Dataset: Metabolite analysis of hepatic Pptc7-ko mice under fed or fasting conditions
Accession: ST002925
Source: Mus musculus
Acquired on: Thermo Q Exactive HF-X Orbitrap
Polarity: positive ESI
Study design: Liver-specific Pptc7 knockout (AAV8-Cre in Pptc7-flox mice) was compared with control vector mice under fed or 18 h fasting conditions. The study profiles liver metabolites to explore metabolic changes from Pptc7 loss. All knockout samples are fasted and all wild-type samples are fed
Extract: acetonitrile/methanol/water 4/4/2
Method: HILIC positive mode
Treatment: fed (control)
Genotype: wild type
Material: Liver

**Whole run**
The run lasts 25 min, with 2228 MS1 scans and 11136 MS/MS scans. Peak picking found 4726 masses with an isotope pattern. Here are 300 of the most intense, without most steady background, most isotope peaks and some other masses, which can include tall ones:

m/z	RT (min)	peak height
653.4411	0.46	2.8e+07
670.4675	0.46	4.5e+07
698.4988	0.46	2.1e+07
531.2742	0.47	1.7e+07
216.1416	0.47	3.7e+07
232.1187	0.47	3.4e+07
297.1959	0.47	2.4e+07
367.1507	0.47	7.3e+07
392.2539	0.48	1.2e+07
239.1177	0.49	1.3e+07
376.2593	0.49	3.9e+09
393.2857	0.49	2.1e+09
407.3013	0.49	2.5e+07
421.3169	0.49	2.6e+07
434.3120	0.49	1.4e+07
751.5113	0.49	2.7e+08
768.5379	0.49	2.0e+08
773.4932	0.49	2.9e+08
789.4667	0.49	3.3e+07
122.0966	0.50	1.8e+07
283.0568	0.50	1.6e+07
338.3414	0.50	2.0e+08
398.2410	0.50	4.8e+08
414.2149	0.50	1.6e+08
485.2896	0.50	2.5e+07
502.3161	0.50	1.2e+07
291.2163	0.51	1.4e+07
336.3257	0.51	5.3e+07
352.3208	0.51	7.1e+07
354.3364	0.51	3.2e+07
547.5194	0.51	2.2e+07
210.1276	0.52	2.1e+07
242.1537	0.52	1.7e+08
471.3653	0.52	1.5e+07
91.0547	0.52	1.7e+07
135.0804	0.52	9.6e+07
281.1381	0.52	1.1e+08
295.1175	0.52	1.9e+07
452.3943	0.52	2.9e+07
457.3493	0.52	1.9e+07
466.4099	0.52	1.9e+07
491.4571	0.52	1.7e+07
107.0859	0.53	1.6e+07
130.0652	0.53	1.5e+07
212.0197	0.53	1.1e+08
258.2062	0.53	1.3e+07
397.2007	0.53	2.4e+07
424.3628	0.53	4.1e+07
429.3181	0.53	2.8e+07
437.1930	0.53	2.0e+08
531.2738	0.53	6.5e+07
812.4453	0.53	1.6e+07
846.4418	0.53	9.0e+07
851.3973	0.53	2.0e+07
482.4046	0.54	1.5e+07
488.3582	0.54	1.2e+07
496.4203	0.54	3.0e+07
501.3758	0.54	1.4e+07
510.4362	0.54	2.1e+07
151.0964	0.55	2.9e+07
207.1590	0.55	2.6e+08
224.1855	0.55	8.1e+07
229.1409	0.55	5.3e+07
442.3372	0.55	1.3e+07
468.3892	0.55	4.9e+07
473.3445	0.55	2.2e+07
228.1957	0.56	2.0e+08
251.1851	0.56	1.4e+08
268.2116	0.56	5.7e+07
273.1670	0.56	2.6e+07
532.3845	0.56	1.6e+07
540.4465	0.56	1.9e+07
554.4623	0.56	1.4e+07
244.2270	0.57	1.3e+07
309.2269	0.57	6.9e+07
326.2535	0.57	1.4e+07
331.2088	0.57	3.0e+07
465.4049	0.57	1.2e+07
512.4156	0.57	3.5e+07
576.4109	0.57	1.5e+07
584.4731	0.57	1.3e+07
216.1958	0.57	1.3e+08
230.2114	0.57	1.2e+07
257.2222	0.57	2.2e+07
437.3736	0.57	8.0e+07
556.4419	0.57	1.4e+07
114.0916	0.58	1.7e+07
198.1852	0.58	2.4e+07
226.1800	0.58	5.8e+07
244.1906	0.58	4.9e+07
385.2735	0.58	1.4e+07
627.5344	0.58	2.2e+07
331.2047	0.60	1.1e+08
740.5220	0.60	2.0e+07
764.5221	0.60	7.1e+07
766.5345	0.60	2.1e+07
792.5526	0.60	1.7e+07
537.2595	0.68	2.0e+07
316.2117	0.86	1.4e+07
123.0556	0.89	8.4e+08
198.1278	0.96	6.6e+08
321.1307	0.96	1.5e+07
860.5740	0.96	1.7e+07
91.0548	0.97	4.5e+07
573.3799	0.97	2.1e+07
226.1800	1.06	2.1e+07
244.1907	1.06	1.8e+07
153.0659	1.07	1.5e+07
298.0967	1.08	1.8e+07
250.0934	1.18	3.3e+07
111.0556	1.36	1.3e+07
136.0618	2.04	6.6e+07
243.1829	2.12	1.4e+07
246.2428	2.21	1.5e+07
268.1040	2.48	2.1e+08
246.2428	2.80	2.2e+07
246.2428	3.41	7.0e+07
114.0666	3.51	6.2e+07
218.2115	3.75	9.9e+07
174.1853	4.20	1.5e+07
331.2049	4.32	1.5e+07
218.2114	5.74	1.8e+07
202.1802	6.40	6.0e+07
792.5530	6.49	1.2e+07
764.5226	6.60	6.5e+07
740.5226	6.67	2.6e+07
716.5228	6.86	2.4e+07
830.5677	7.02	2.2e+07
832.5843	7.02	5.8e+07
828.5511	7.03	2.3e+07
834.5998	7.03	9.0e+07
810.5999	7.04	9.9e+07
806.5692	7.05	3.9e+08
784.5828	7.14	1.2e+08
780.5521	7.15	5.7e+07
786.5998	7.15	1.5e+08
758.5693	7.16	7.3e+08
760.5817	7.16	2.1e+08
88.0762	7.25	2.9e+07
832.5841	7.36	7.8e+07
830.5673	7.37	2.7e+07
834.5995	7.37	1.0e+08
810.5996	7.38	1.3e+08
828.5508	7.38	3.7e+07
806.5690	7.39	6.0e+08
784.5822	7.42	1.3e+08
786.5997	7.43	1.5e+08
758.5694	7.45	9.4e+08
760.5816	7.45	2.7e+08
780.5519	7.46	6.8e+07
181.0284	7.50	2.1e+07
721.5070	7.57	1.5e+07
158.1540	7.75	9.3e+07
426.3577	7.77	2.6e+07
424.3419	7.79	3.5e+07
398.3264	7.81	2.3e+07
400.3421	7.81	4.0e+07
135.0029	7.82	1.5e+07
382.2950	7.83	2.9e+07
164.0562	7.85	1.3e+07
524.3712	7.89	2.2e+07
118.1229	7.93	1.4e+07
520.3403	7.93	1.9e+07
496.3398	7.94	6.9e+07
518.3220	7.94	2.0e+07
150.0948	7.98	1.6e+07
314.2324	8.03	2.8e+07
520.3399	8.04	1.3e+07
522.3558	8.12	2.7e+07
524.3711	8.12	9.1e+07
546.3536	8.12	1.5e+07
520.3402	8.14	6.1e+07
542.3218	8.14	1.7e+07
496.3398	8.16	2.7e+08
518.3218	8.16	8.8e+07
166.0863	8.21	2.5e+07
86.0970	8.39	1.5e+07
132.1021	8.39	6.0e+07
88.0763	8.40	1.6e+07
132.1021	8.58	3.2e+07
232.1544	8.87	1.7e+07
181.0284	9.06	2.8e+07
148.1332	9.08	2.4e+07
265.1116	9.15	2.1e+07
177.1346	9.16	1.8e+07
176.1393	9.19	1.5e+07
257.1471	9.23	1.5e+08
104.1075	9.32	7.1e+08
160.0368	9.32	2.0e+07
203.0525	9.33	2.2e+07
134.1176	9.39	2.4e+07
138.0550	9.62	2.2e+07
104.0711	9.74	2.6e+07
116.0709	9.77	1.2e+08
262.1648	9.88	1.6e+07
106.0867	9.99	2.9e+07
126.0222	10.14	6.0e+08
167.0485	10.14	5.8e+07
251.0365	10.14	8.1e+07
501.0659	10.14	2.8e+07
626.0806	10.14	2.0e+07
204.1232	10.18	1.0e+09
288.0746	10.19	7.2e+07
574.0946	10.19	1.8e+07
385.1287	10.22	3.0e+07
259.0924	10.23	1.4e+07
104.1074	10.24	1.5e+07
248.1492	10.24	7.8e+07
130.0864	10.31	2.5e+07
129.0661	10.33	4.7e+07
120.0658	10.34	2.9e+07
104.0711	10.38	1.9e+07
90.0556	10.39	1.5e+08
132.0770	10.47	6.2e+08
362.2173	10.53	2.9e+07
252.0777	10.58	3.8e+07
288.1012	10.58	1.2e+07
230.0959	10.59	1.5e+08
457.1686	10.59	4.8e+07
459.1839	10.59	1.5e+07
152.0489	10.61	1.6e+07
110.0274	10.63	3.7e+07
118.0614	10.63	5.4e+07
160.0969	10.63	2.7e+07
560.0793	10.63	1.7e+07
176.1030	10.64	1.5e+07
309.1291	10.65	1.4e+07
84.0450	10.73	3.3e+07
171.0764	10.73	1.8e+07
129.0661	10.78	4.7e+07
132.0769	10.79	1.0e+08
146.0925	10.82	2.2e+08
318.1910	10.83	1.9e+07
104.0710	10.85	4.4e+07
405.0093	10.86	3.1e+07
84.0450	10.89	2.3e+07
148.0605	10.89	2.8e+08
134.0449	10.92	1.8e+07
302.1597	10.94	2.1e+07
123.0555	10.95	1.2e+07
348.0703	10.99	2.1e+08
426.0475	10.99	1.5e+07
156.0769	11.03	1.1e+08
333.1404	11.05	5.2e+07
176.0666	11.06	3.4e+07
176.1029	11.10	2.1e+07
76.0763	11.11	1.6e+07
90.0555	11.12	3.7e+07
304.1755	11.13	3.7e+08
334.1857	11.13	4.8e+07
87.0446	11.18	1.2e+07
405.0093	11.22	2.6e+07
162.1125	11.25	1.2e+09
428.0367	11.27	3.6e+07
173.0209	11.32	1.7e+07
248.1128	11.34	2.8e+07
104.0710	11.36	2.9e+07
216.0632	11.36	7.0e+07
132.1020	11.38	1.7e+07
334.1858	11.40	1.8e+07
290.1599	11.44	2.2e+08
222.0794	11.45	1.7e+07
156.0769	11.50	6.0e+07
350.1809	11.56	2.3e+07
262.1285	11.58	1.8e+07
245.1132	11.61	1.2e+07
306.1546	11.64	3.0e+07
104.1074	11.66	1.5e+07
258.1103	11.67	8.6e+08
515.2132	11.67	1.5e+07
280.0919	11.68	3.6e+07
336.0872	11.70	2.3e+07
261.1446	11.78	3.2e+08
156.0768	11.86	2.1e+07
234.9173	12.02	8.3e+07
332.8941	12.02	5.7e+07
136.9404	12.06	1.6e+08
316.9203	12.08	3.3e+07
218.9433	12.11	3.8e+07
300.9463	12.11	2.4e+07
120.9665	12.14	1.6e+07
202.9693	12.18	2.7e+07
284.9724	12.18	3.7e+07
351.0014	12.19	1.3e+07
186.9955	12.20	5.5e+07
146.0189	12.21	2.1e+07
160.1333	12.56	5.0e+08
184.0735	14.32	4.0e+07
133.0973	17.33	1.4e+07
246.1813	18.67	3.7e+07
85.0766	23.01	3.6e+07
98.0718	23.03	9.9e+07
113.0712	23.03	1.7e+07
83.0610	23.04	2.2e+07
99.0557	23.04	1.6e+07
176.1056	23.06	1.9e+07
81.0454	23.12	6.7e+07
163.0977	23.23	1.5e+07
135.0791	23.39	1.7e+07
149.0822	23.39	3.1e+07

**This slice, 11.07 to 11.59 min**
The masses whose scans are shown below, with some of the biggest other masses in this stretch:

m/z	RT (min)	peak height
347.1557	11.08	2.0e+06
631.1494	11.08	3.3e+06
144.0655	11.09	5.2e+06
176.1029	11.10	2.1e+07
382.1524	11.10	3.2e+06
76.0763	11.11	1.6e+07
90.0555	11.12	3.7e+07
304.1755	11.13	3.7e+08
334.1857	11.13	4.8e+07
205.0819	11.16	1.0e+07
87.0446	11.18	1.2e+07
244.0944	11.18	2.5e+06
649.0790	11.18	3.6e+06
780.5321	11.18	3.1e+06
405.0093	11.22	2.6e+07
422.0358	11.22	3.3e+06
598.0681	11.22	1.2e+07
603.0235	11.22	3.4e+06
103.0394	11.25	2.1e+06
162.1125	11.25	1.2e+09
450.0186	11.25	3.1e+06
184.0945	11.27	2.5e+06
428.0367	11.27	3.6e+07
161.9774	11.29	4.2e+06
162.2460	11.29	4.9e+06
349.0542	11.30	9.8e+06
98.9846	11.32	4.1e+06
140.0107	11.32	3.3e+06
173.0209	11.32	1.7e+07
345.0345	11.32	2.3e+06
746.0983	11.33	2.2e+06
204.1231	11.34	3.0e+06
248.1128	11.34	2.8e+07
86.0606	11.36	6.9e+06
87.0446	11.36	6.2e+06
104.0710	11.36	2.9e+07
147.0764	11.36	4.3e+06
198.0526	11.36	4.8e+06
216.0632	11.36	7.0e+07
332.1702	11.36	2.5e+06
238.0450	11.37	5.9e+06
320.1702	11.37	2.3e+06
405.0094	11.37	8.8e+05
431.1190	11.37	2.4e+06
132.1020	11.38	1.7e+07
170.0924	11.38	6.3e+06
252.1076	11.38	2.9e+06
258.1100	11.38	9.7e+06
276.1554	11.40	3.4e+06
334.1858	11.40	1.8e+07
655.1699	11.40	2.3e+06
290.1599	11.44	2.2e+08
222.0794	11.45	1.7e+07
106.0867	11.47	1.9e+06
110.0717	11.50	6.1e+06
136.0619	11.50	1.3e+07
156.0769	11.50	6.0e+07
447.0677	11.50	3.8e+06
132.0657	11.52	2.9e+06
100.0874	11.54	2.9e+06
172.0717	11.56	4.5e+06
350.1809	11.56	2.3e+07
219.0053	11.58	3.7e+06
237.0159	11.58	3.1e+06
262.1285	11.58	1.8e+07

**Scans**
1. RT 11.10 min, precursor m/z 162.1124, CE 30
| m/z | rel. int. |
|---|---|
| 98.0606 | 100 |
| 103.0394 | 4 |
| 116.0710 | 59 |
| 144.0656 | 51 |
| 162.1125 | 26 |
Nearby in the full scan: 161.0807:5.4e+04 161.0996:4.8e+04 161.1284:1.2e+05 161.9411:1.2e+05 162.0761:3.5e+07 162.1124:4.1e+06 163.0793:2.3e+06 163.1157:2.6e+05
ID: Composition C7H16NO3+; not identified further. Estimated probability 1.00.
Annotated peaks:
  98.0606 C5H8NO+
  103.0394 C4H7O3+ (C3H9N lost)
  116.0710 C5H10NO2+ (C2H6O lost)
  162.1125 precursor

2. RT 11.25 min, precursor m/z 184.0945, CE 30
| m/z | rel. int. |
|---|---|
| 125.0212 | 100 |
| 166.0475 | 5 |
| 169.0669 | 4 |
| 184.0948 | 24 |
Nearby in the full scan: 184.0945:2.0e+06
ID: Tentatively Carnitine, C[N+](C)(C)CC(O)CC(=O)O (C7H15NO3, [M+Na]+). Estimated probability 0.50.
Candidates for C7H16NO3 [M+Na]+, with the chance of each:
  Carnitine, C[N+](C)(C)CC(O)CC(=O)O, p=50%
  none of these, p=50%
Annotated peaks:
  125.0212 C4H6NaO3+ (C3H9N lost)
  184.0948 precursor

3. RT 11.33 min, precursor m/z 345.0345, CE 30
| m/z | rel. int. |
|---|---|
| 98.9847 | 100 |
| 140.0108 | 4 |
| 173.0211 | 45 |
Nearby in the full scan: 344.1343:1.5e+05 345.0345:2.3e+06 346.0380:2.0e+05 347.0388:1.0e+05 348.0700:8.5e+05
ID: No confident formula. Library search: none.

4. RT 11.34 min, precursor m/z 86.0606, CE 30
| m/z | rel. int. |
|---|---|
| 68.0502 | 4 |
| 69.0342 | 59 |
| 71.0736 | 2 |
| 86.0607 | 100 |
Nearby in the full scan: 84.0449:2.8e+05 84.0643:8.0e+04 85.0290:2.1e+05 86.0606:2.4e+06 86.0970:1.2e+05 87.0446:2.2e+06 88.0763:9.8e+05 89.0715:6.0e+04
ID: Precursor loses NH3 to 69.0342. By mass alone: 69.0342 C4H5O+, 68.0502 C4H6N+. No confident formula. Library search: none.

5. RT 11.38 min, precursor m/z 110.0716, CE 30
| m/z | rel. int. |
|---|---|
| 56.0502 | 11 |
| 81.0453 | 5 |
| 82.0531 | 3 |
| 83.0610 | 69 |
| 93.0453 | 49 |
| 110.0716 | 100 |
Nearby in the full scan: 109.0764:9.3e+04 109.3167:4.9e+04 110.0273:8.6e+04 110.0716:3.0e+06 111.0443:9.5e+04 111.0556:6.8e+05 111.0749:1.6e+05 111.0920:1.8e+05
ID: Composition C5H8N3+; not identified further. May be an in-source fragment. Estimated probability 1.00.
Annotated peaks:
  56.0502 C3H6N+ (C2H2N2 lost)
  81.0453 C4H5N2+ (CH3N lost)
  83.0610 C4H7N2+ (HCN lost)
  93.0453 C5H5N2+ (NH3 lost)
  110.0716 precursor

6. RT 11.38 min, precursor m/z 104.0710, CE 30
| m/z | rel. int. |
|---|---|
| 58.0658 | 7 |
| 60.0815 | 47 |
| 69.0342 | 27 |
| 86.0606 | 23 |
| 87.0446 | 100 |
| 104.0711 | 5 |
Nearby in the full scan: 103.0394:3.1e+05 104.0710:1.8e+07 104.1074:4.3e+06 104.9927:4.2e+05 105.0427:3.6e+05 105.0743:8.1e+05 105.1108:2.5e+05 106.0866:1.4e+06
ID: [M+H]+ of C4H9NO2, probably gamma-Aminobutyric acid, NCCCC(=O)O. Estimated probability 0.73.
Candidates for C4H9NO2 [M+H]+, with the chance of each:
  gamma-Aminobutyric acid, NCCCC(=O)O, p=73%
  none of these, p=27%
Annotated peaks:
  58.0658 C3H8N+ (CH2O2 lost)
  60.0815 C3H10N+ (CO2 lost)
  69.0342 C4H5O+ (H2O + NH3 lost)
  86.0606 C4H8NO+ (H2O lost)
  87.0446 C4H7O2+ (NH3 lost)
  104.0711 precursor

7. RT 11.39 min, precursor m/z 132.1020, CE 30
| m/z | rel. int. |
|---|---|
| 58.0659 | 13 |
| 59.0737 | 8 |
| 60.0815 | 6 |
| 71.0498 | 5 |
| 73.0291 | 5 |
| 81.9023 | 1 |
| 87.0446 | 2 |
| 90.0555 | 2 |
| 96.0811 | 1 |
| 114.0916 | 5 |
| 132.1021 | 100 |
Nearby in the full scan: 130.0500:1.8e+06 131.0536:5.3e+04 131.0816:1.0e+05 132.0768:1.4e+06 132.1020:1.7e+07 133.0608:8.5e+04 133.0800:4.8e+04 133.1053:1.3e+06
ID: Composition C6H14NO2+; not identified further. May be an in-source fragment. Estimated probability 1.00.
Annotated peaks:
  58.0659 C3H8N+ (C3H6O2 lost)
  60.0815 C3H10N+ (C3H4O2 lost)
  71.0498 C4H7O+ (C2H7NO lost)
  73.0291 C3H5O2+ (C3H9N lost)
  87.0446 C4H7O2+ (C2H7N lost)
  90.0555 C3H8NO2+ (C3H6 lost)
  96.0811 C6H10N+ (2 H2O lost)
  114.0916 C6H12NO+ (H2O lost)
  132.1021 precursor

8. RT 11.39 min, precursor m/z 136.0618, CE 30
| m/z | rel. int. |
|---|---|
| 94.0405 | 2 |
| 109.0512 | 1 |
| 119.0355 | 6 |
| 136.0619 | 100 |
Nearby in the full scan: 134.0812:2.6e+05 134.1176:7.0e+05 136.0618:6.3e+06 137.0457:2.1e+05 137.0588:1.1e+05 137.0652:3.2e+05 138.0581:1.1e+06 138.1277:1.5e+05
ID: Composition C5H6N5+; not identified further. May be an in-source fragment. Estimated probability 1.00.
Annotated peaks:
  94.0405 C4H4N3+ (CH2N2 lost)
  109.0512 C4H5N4+ (HCN lost)
  119.0355 C5H3N4+ (NH3 lost)
  136.0619 precursor

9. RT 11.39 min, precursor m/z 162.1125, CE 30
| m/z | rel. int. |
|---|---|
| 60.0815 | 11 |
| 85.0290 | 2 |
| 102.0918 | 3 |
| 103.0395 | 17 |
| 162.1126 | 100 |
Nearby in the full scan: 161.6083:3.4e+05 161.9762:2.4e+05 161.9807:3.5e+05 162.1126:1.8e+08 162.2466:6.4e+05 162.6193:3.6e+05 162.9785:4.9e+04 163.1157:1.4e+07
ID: Comes out with scan 2, and together they fit one molecule, C7H15NO3, as [M+Na]+ there and [M+H]+ here. The ion is then C7H16NO3+.
Annotated peaks:
  60.0815 C3H10N+
  85.0290 C4H5O2+
  102.0918 C5H12NO+ (C2H4O2 lost)
  103.0395 C4H7O3+ (C3H9N lost)
  162.1126 precursor

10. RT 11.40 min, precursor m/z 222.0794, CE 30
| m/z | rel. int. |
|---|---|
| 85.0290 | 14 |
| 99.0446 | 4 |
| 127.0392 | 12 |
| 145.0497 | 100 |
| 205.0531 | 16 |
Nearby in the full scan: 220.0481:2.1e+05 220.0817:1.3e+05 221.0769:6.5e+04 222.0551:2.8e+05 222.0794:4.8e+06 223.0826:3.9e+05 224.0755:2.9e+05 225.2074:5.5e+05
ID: C8H16NO4S+ fits the precursor's mass; [M+H]+ of C8H15NO4S. Structure not assigned.
Annotated peaks:
  85.0290 C4H5O2+
  127.0392 C6H7O3+
  145.0497 C6H9O4+ (C2H7NS lost)
  205.0531 C8H13O4S+ (NH3 lost)

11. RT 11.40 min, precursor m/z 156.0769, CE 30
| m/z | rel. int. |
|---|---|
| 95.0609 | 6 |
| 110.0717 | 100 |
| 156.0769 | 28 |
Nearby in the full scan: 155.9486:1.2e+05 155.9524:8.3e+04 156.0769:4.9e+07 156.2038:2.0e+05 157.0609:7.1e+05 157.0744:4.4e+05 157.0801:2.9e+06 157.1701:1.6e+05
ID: histidine, NC(Cc1c[nH]cn1)C(=O)O; C6H9N3O2, [M+H]+. No standard was run. Estimated probability 0.91.
Candidates for C6H9N3O2 [M+H]+, with the chance of each:
  histidine, NC(Cc1c[nH]cn1)C(=O)O, p=91%
  none of these, p=9%
Annotated peaks:
  95.0609 C5H7N2+ (CH3NO2 lost)
  110.0717 C5H8N3+ histidine immonium
  156.0769 precursor

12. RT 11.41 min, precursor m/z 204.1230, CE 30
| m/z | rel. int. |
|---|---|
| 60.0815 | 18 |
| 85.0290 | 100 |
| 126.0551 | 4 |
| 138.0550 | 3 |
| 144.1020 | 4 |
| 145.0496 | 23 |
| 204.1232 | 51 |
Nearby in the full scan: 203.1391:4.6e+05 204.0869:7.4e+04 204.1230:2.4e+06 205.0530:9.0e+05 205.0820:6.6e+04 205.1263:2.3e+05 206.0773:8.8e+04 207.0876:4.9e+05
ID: Composition C9H18NO4+; not identified further. Estimated probability 1.00.
Annotated peaks:
  60.0815 C3H10N+
  85.0290 C4H5O2+
  144.1020 C7H14NO2+ (C2H4O2 lost)
  145.0496 C6H9O4+ (C3H9N lost)
  204.1232 precursor

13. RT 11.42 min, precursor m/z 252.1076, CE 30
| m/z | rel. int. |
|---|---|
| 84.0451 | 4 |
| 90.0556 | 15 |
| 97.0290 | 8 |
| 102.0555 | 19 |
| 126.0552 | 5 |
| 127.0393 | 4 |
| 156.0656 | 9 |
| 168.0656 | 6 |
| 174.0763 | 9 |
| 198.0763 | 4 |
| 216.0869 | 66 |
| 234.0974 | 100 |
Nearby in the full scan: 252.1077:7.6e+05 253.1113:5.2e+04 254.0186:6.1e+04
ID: C9H18NO7+; most likely C9H17NO7 as [M+H]+. No structure assigned. Estimated probability 0.97.
Candidates for C9H17NO7 [M+H]+, with the chance of each:
  N-(1-Deoxy-1-fructosyl)alanine, CC(NCC1(O)OC(CO)C(O)C1O)C(=O)O, p=21%
  N-(1-deoxy-fructopyranos-1-yl)-alanine betaine, CC(NCC1(O)OCC(O)C(O)C1O)C(=O)O, p=16%
  CC(NC(C=O)C(O)C(O)C(O)CO)C(=O)O, p=14%
  CC(NCC(=O)C(O)C(O)C(O)CO)C(=O)O, p=4%
  none of these, p=45%
Annotated peaks:
  84.0451 C4H6NO+
  90.0556 C3H8NO2+
  97.0290 C5H5O2+
  102.0555 C4H8NO2+
  126.0552 C6H8NO2+
  127.0393 C6H7O3+
  156.0656 C7H10NO3+
  168.0656 C8H10NO3+
  174.0763 C7H12NO4+ (C2H6O3 lost)
  216.0869 C9H14NO5+ (2 H2O lost)
  234.0974 C9H16NO6+ (H2O lost)

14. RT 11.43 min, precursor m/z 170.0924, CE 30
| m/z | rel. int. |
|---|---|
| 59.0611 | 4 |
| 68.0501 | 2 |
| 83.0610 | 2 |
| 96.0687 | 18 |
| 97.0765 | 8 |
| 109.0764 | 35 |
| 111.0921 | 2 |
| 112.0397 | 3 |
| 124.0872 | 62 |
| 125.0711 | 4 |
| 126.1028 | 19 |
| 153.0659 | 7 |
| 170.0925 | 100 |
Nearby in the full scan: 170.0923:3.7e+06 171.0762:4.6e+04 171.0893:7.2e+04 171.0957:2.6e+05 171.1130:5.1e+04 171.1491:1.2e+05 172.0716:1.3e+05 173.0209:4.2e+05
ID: Neutral formula C7H11N3O2 ([M+H]+); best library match 3-methylhistidine, SMILES Cn1cncc1CC(N)C(=O)O. Stereochemistry is not determined.
Annotated peaks:
  59.0611 C2H7N2+
  68.0501 C4H6N+
  83.0610 C4H7N2+ (*c1cncn1C)
  97.0765 C5H9N2+ (*Cc1cncn1C)
  109.0764 C6H9N2+ (CH3NO2 lost)
  112.0397 C5H6NO2+ (C2H6N2 lost)
  124.0872 C6H10N3+ (CH2O2 lost)
  125.0711 C6H9N2O+ (CH3NO lost)
  126.1028 C6H12N3+ (CO2 lost)
  153.0659 C7H9N2O2+ (NH3 lost)
  170.0925 precursor

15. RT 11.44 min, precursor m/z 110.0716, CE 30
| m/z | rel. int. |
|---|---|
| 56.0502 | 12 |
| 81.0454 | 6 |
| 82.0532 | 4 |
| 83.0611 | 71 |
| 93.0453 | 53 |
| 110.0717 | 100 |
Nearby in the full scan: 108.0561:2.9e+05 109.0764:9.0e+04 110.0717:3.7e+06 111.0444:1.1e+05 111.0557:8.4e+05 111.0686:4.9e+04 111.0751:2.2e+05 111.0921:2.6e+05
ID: Appears at about the same time as scan 11, whose fragments include this mass, so it may be a piece formed before the scan. Going by this scan only: Composition C5H8N3+; not identified further. May be an in-source fragment. Estimated probability 1.00.
Annotated peaks:
  56.0502 C3H6N+ (C2H2N2 lost)
  81.0454 C4H5N2+ (CH3N lost)
  83.0611 C4H7N2+ (HCN lost)
  93.0453 C5H5N2+ (NH3 lost)
  110.0717 precursor

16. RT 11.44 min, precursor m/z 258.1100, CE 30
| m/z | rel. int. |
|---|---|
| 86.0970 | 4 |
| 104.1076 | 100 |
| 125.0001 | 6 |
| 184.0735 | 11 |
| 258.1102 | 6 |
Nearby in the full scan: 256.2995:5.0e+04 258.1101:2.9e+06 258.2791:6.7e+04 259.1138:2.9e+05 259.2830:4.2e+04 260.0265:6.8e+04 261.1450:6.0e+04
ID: Glycero-3-phosphocholine, C8H20NO6P, [M+H]+, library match (level 2). SMILES C[N+](C)(C)CCOP(=O)([O-])OCC(O)CO.
Annotated peaks:
  86.0970 C5H12N+
  104.1076 C5H14NO+
  125.0001 C2H6O4P+
  184.0735 C5H15NO4P+ (C3H6O2 lost)
  258.1102 precursor

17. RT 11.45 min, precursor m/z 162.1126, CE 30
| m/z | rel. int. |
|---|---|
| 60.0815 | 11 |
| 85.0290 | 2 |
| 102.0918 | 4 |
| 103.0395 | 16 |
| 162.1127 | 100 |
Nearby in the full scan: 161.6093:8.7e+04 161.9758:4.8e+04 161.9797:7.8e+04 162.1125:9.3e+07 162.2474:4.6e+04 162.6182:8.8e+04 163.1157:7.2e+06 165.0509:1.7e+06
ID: Comes out with scan 2, and together they fit one molecule, C7H15NO3, as [M+Na]+ there and [M+H]+ here. So this ion is probably C7H16NO3+.
Annotated peaks:
  60.0815 C3H10N+
  85.0290 C4H5O2+
  102.0918 C5H12NO+ (C2H4O2 lost)
  103.0395 C4H7O3+ (C3H9N lost)
  162.1127 precursor

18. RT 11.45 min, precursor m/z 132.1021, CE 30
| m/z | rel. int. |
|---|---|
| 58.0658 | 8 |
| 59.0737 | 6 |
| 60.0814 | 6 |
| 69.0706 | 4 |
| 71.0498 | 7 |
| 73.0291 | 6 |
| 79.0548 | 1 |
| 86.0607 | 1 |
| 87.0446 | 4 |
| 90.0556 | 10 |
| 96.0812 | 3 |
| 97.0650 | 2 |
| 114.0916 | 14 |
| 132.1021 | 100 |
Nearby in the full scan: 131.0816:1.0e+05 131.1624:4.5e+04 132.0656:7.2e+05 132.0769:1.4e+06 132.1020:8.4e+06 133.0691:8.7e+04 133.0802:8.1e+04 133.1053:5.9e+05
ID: Composition C6H14NO2+; not identified further. May be an in-source fragment. Estimated probability 0.99.
Annotated peaks:
  58.0658 C3H8N+ (C3H6O2 lost)
  60.0814 C3H10N+ (C3H4O2 lost)
  69.0706 C5H9+ (CH5NO2 lost)
  71.0498 C4H7O+ (C2H7NO lost)
  73.0291 C3H5O2+ (C3H9N lost)
  79.0548 C6H7+ (2 H2O + NH3 lost)
  86.0607 C4H8NO+ (C2H6O lost)
  87.0446 C4H7O2+ (C2H7N lost)
  90.0556 C3H8NO2+ (C3H6 lost)
  96.0812 C6H10N+ (2 H2O lost)
  97.0650 C6H9O+ (H2O + NH3 lost)
  114.0916 C6H12NO+ (H2O lost)
  132.1021 precursor

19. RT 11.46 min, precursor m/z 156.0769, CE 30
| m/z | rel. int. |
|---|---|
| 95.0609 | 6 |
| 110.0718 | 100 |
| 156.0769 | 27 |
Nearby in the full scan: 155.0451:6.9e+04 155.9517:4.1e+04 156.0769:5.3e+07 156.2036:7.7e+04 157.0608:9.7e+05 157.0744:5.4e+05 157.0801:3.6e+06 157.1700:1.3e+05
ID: histidine, NC(Cc1c[nH]cn1)C(=O)O; C6H9N3O2, [M+H]+. No standard was run. Estimated probability 0.91. Class: Carboxylic acids and derivatives.
Candidates for C6H9N3O2 [M+H]+, with the chance of each:
  histidine, NC(Cc1c[nH]cn1)C(=O)O, p=91%
  none of these, p=9%
Annotated peaks:
  95.0609 C5H7N2+ (CH3NO2 lost)
  110.0718 C5H8N3+ histidine immonium
  156.0769 precursor

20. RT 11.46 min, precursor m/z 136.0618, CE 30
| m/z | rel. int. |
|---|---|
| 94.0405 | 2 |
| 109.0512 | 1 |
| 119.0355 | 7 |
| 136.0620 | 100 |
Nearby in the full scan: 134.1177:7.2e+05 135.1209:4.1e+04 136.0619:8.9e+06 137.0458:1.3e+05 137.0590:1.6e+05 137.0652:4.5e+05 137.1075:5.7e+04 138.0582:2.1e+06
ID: Composition C5H6N5+; not identified further. May be an in-source fragment. Estimated probability 1.00.
Annotated peaks:
  94.0405 C4H4N3+ (CH2N2 lost)
  109.0512 C4H5N4+ (HCN lost)
  119.0355 C5H3N4+ (NH3 lost)
  136.0620 precursor

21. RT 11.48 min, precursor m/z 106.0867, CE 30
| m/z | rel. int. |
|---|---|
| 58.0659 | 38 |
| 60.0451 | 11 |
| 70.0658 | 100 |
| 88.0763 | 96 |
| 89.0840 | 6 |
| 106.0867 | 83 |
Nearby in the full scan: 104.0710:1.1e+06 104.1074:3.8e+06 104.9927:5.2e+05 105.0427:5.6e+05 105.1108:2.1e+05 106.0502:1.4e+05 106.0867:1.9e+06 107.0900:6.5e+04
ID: C4H12NO2+; most likely C4H11NO2 as [M+H]+. No structure assigned. Estimated probability 0.98.
Candidates for C4H11NO2 [M+H]+, with the chance of each:
  Diethanolamine, OCCNCCO, p=39%
  none of these, p=61%
Annotated peaks:
  58.0659 C3H8N+ (CH4O2 lost)
  60.0451 C2H6NO+ (C2H6O lost)
  70.0658 C4H8N+ (2 H2O lost)
  88.0763 C4H10NO+ (H2O lost)
  106.0867 precursor

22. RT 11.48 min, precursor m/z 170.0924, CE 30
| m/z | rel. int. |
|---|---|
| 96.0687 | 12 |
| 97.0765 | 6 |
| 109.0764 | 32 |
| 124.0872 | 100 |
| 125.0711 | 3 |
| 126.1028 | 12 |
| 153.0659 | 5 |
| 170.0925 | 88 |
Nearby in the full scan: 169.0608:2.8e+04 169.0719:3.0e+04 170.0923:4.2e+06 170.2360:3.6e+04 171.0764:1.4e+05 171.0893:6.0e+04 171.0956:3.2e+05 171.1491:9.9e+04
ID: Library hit: 3-methylhistidine; C7H11N3O2; [M+H]+; C(N)(Cc1cncn1C)C(=O)O. The spectrum does not separate it from N-Methylhistidine (CNC(Cc1c[nH]cn1)C(=O)O).
Annotated peaks:
  97.0765 C5H9N2+ (C2H3NO2 lost)
  109.0764 C6H9N2+ (CH3NO2 lost)
  124.0872 C6H10N3+ (CH2O2 lost)
  126.1028 C6H12N3+ (CO2 lost)
  153.0659 C7H9N2O2+ (NH3 lost)
  170.0925 precursor

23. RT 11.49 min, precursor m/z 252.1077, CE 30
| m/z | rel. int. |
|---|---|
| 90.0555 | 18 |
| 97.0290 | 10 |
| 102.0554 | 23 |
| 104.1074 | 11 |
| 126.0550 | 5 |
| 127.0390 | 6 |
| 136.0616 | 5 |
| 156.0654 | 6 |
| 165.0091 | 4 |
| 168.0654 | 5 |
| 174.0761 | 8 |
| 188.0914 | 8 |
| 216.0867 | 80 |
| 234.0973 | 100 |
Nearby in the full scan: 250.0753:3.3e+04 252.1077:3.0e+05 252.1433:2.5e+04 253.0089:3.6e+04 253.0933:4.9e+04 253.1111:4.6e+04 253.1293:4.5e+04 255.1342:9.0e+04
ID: C9H18NO7+; most likely C9H17NO7 as [M+H]+. No structure assigned. Estimated probability 0.97.
Candidates for C9H17NO7 [M+H]+, with the chance of each:
  N-(1-Deoxy-1-fructosyl)alanine, CC(NCC1(O)OC(CO)C(O)C1O)C(=O)O, p=21%
  N-(1-deoxy-fructopyranos-1-yl)-alanine betaine, CC(NCC1(O)OCC(O)C(O)C1O)C(=O)O, p=16%
  CC(NC(C=O)C(O)C(O)C(O)CO)C(=O)O, p=14%
  CC(NCC(=O)C(O)C(O)C(O)CO)C(=O)O, p=4%
  none of these, p=45%
Annotated peaks:
  90.0555 C3H8NO2+
  97.0290 C5H5O2+
  102.0554 C4H8NO2+
  104.1074 C5H14NO+
  126.0550 C6H8NO2+
  127.0390 C6H7O3+
  136.0616 C4H10NO4+
  156.0654 C7H10NO3+
  168.0654 C8H10NO3+
  174.0761 C7H12NO4+ (C2H6O3 lost)
  216.0867 C9H14NO5+ (2 H2O lost)
  234.0973 C9H16NO6+ (H2O lost)

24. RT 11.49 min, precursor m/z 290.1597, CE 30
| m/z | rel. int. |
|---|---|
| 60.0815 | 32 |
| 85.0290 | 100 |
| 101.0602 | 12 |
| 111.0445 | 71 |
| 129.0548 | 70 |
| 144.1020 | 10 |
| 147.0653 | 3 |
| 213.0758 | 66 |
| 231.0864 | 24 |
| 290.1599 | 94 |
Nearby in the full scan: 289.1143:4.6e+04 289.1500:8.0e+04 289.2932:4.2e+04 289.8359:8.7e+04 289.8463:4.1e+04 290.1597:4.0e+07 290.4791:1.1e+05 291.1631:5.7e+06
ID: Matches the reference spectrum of CAR 6:1;O2: C13H23NO6, ion [M+H]+. Only the carbons, unsaturation and extra oxygens of the chain are known.
Annotated peaks:
  60.0815 C3H10N+
  85.0290 C4H5O2+
  111.0445 C6H7O2+
  129.0548 C6H9O3+
  144.1020 C7H14NO2+
  213.0758 C10H13O5+
  231.0864 C10H15O6+ (C3H9N lost)
  290.1599 precursor

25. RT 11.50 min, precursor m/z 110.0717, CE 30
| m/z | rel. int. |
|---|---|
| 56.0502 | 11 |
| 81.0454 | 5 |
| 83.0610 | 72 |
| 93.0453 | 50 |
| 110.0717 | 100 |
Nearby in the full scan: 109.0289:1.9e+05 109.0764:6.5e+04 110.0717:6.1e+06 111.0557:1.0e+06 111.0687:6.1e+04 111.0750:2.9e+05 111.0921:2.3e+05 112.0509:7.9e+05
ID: Appears at about the same time as scan 11, whose fragments include this mass, so it may be a piece broken off in the ion source. Going by this scan only: Composition C5H8N3+; not identified further. May be an in-source fragment. Estimated probability 1.00.
Annotated peaks:
  56.0502 C3H6N+ (C2H2N2 lost)
  81.0454 C4H5N2+ (CH3N lost)
  83.0610 C4H7N2+ (HCN lost)
  93.0453 C5H5N2+ (NH3 lost)
  110.0717 precursor

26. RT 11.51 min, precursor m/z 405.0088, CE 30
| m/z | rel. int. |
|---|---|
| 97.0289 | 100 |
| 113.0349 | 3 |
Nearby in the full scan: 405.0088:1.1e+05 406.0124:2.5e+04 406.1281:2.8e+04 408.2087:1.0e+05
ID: [M+H]+ of C9H14N2O12P2: Uridine 5'-diphosphate, O=c1ccn(C2OC(COP(=O)(O)OP(=O)(O)O)C(O)C2O)c(=O)[nH]1, or an isomer much like it. Estimated probability 0.96.
Annotated peaks:
  97.0289 C5H5O2+

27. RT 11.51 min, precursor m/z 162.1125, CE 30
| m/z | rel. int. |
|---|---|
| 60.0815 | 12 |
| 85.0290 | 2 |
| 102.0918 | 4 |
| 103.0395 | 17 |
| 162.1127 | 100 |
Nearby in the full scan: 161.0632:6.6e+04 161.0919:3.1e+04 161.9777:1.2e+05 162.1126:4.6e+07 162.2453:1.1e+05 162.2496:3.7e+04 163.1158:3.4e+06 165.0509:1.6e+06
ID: This mass peaks at the same time as that of scan 2, and together they fit one molecule, C7H15NO3, as [M+Na]+ there and [M+H]+ here. So this ion is probably C7H16NO3+.
Annotated peaks:
  60.0815 C3H10N+
  85.0290 C4H5O2+
  102.0918 C5H12NO+ (C2H4O2 lost)
  103.0395 C4H7O3+ (C3H9N lost)
  162.1127 precursor

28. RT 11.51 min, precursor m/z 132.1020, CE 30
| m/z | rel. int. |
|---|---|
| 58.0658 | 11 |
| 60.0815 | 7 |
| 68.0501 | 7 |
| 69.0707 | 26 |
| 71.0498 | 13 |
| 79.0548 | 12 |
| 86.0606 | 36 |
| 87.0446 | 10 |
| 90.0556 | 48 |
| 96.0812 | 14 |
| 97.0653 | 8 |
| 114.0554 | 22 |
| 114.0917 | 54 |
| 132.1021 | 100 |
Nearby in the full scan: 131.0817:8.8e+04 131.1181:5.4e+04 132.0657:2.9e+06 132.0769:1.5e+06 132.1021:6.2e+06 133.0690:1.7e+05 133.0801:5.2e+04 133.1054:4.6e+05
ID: Composition C6H14NO2+; not identified further. May be an in-source fragment. Estimated probability 1.00.
Annotated peaks:
  58.0658 C3H8N+ (C3H6O2 lost)
  60.0815 C3H10N+ (C3H4O2 lost)
  68.0501 C4H6N+
  69.0707 C5H9+ (CH5NO2 lost)
  71.0498 C4H7O+ (C2H7NO lost)
  79.0548 C6H7+ (2 H2O + NH3 lost)
  86.0606 C4H8NO+ (C2H6O lost)
  87.0446 C4H7O2+ (C2H7N lost)
  90.0556 C3H8NO2+ (C3H6 lost)
  96.0812 C6H10N+ (2 H2O lost)
  97.0653 C6H9O+ (H2O + NH3 lost)
  114.0917 C6H12NO+ (H2O lost)
  132.1021 precursor

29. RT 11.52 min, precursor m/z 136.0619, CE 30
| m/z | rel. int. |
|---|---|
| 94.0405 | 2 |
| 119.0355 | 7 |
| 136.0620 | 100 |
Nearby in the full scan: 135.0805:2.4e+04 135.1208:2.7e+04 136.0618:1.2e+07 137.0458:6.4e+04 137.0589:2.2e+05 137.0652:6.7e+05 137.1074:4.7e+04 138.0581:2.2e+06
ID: Composition C5H6N5+; not identified further. May be an in-source fragment. Estimated probability 1.00.
Annotated peaks:
  94.0405 C4H4N3+ (CH2N2 lost)
  119.0355 C5H3N4+ (NH3 lost)
  136.0620 precursor

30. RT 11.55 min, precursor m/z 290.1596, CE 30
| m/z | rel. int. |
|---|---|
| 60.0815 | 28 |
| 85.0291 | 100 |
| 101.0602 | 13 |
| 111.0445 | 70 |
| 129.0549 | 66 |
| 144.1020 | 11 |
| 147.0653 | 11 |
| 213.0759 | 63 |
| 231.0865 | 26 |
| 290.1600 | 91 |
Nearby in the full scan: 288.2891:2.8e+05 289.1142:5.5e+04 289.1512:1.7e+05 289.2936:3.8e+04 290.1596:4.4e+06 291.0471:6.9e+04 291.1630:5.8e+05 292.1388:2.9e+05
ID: Lipid CAR 6:1;O2 (C13H23NO6, [M+H]+), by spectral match.
Annotated peaks:
  60.0815 C3H10N+
  85.0291 C4H5O2+
  111.0445 C6H7O2+
  129.0549 C6H9O3+
  144.1020 C7H14NO2+
  213.0759 C10H13O5+
  231.0865 C10H15O6+ (C3H9N lost)
  290.1600 precursor

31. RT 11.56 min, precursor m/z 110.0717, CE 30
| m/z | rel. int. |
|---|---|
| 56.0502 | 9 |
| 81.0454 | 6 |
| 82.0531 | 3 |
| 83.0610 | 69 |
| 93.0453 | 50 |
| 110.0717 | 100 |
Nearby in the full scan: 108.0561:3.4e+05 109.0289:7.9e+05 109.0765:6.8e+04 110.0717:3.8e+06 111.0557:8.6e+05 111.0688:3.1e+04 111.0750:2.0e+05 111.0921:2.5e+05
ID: Comes out with scan 11, which has this ion among its fragments, so it may be a piece broken off in the ion source. Without that clue: Composition C5H8N3+; not identified further. May be an in-source fragment. Estimated probability 1.00.
Annotated peaks:
  56.0502 C3H6N+ (C2H2N2 lost)
  81.0454 C4H5N2+ (CH3N lost)
  83.0610 C4H7N2+ (HCN lost)
  93.0453 C5H5N2+ (NH3 lost)
  110.0717 precursor

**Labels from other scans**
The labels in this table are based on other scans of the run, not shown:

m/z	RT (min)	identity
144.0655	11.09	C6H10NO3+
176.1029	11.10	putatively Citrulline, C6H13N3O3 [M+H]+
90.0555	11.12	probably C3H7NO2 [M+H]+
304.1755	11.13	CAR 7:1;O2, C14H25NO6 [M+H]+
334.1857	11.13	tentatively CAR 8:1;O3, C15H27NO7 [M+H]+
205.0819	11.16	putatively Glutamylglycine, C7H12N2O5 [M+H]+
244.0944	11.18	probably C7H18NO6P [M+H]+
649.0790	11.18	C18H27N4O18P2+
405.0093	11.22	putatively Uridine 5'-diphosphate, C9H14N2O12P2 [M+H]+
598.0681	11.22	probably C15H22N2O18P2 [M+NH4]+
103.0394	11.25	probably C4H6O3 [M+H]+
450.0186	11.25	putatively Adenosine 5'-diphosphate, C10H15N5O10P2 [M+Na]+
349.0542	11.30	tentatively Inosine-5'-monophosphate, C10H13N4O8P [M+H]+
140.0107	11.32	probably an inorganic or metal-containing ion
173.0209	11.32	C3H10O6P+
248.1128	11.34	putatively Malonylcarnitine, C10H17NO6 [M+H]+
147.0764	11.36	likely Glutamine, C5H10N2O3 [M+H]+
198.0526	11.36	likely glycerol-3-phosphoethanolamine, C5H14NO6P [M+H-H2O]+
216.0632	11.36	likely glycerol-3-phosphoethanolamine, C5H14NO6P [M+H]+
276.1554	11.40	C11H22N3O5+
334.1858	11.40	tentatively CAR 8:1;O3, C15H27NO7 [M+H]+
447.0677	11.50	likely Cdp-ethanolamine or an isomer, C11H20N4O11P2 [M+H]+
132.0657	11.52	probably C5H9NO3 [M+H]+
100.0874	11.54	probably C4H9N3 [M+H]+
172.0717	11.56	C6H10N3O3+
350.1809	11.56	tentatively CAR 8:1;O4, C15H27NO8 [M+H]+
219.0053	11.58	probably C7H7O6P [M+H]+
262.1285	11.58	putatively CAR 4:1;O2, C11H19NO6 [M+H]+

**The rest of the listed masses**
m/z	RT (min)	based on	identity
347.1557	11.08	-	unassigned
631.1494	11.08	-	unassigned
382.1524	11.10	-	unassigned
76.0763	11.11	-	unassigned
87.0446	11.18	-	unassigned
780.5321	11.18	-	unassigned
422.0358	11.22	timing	probably [M+NH4]+ of the molecule that gives 405.0093 (putatively Uridine 5'-diphosphate)
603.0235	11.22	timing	probably [M+Na]+ of the molecule that gives 598.0681 (C15H22N2O18P2)
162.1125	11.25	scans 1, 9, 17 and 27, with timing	probably [M+H]+ of the molecule that gives 184.0945 (tentatively Carnitine)
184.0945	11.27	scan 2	tentatively Carnitine, C7H15NO3 [M+Na]+
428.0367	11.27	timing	probably [M+H]+ of the molecule that gives 450.0186 (putatively Adenosine 5'-diphosphate)
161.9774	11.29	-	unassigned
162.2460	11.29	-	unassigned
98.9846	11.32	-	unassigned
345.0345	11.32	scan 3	unassigned
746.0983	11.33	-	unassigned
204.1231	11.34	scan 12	C9H18NO4+
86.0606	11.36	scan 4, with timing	probably [M+H-H2O]+ of the molecule that gives 104.0710 (likely gamma-Aminobutyric acid)
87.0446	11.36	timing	probably [M+H-NH3]+ of the molecule that gives 104.0710 (likely gamma-Aminobutyric acid)
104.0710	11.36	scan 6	likely gamma-Aminobutyric acid, C4H9NO2 [M+H]+
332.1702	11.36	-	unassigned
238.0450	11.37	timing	probably [M+Na]+ of the molecule that gives 216.0632 (likely glycerol-3-phosphoethanolamine)
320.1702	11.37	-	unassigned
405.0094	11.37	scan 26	Uridine 5'-diphosphate or an isomer, C9H14N2O12P2 [M+H]+
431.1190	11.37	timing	probably [2M+H]+ of the molecule that gives 216.0632 (likely glycerol-3-phosphoethanolamine)
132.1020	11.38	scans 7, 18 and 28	C6H14NO2+
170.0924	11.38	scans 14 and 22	putatively 3-methylhistidine, C7H11N3O2 [M+H]+
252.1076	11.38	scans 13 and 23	probably C9H17NO7 [M+H]+
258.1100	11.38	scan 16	putatively Glycero-3-phosphocholine, C8H20NO6P [M+H]+
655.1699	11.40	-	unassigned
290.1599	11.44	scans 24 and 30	putatively CAR 6:1;O2, C13H23NO6 [M+H]+
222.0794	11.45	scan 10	probably C8H15NO4S [M+H]+
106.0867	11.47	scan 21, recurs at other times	probably C4H11NO2 [M+H]+ (perhaps background, or a peak's tail)
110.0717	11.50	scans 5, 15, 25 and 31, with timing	C5H8N3+, probably an in-source fragment of the molecule that gives 156.0769 (histidine)
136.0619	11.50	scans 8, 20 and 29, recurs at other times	C5H6N5+ (perhaps background, or a peak's tail)
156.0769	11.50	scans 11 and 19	histidine, C6H9N3O2 [M+H]+
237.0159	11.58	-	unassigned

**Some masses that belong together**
- At 11.22 min, 2 masses probably come from one molecule, putatively Uridine 5'-diphosphate (C9H14N2O12P2): 405.0093 [M+H]+ and 422.0358 [M+NH4]+.
- At 11.22 min, 2 masses probably come from one molecule, C15H22N2O18P2: 598.0681 [M+NH4]+ and 603.0235 [M+Na]+.
- At 11.25 min, 2 masses probably come from one molecule, putatively Adenosine 5'-diphosphate (C10H15N5O10P2): 450.0186 [M+Na]+ and 428.0367 [M+H]+.
- At 11.27 min, 2 masses probably come from one molecule, tentatively Carnitine (C7H15NO3): 184.0945 [M+Na]+ and 162.1125 [M+H]+.
- At 11.36 min, 3 masses probably come from one molecule, likely gamma-Aminobutyric acid (C4H9NO2): 104.0710 [M+H]+, 86.0606 [M+H-H2O]+ and 87.0446 [M+H-NH3]+.
- At 11.36 min, 3 masses probably come from one molecule, likely glycerol-3-phosphoethanolamine (C5H14NO6P): 216.0632 [M+H]+, 238.0450 [M+Na]+ and 431.1190 [2M+H]+.
- At 11.50 min, 2 masses probably come from one molecule, histidine (C6H9N3O2): 156.0769 [M+H]+ and 110.0717 fragment.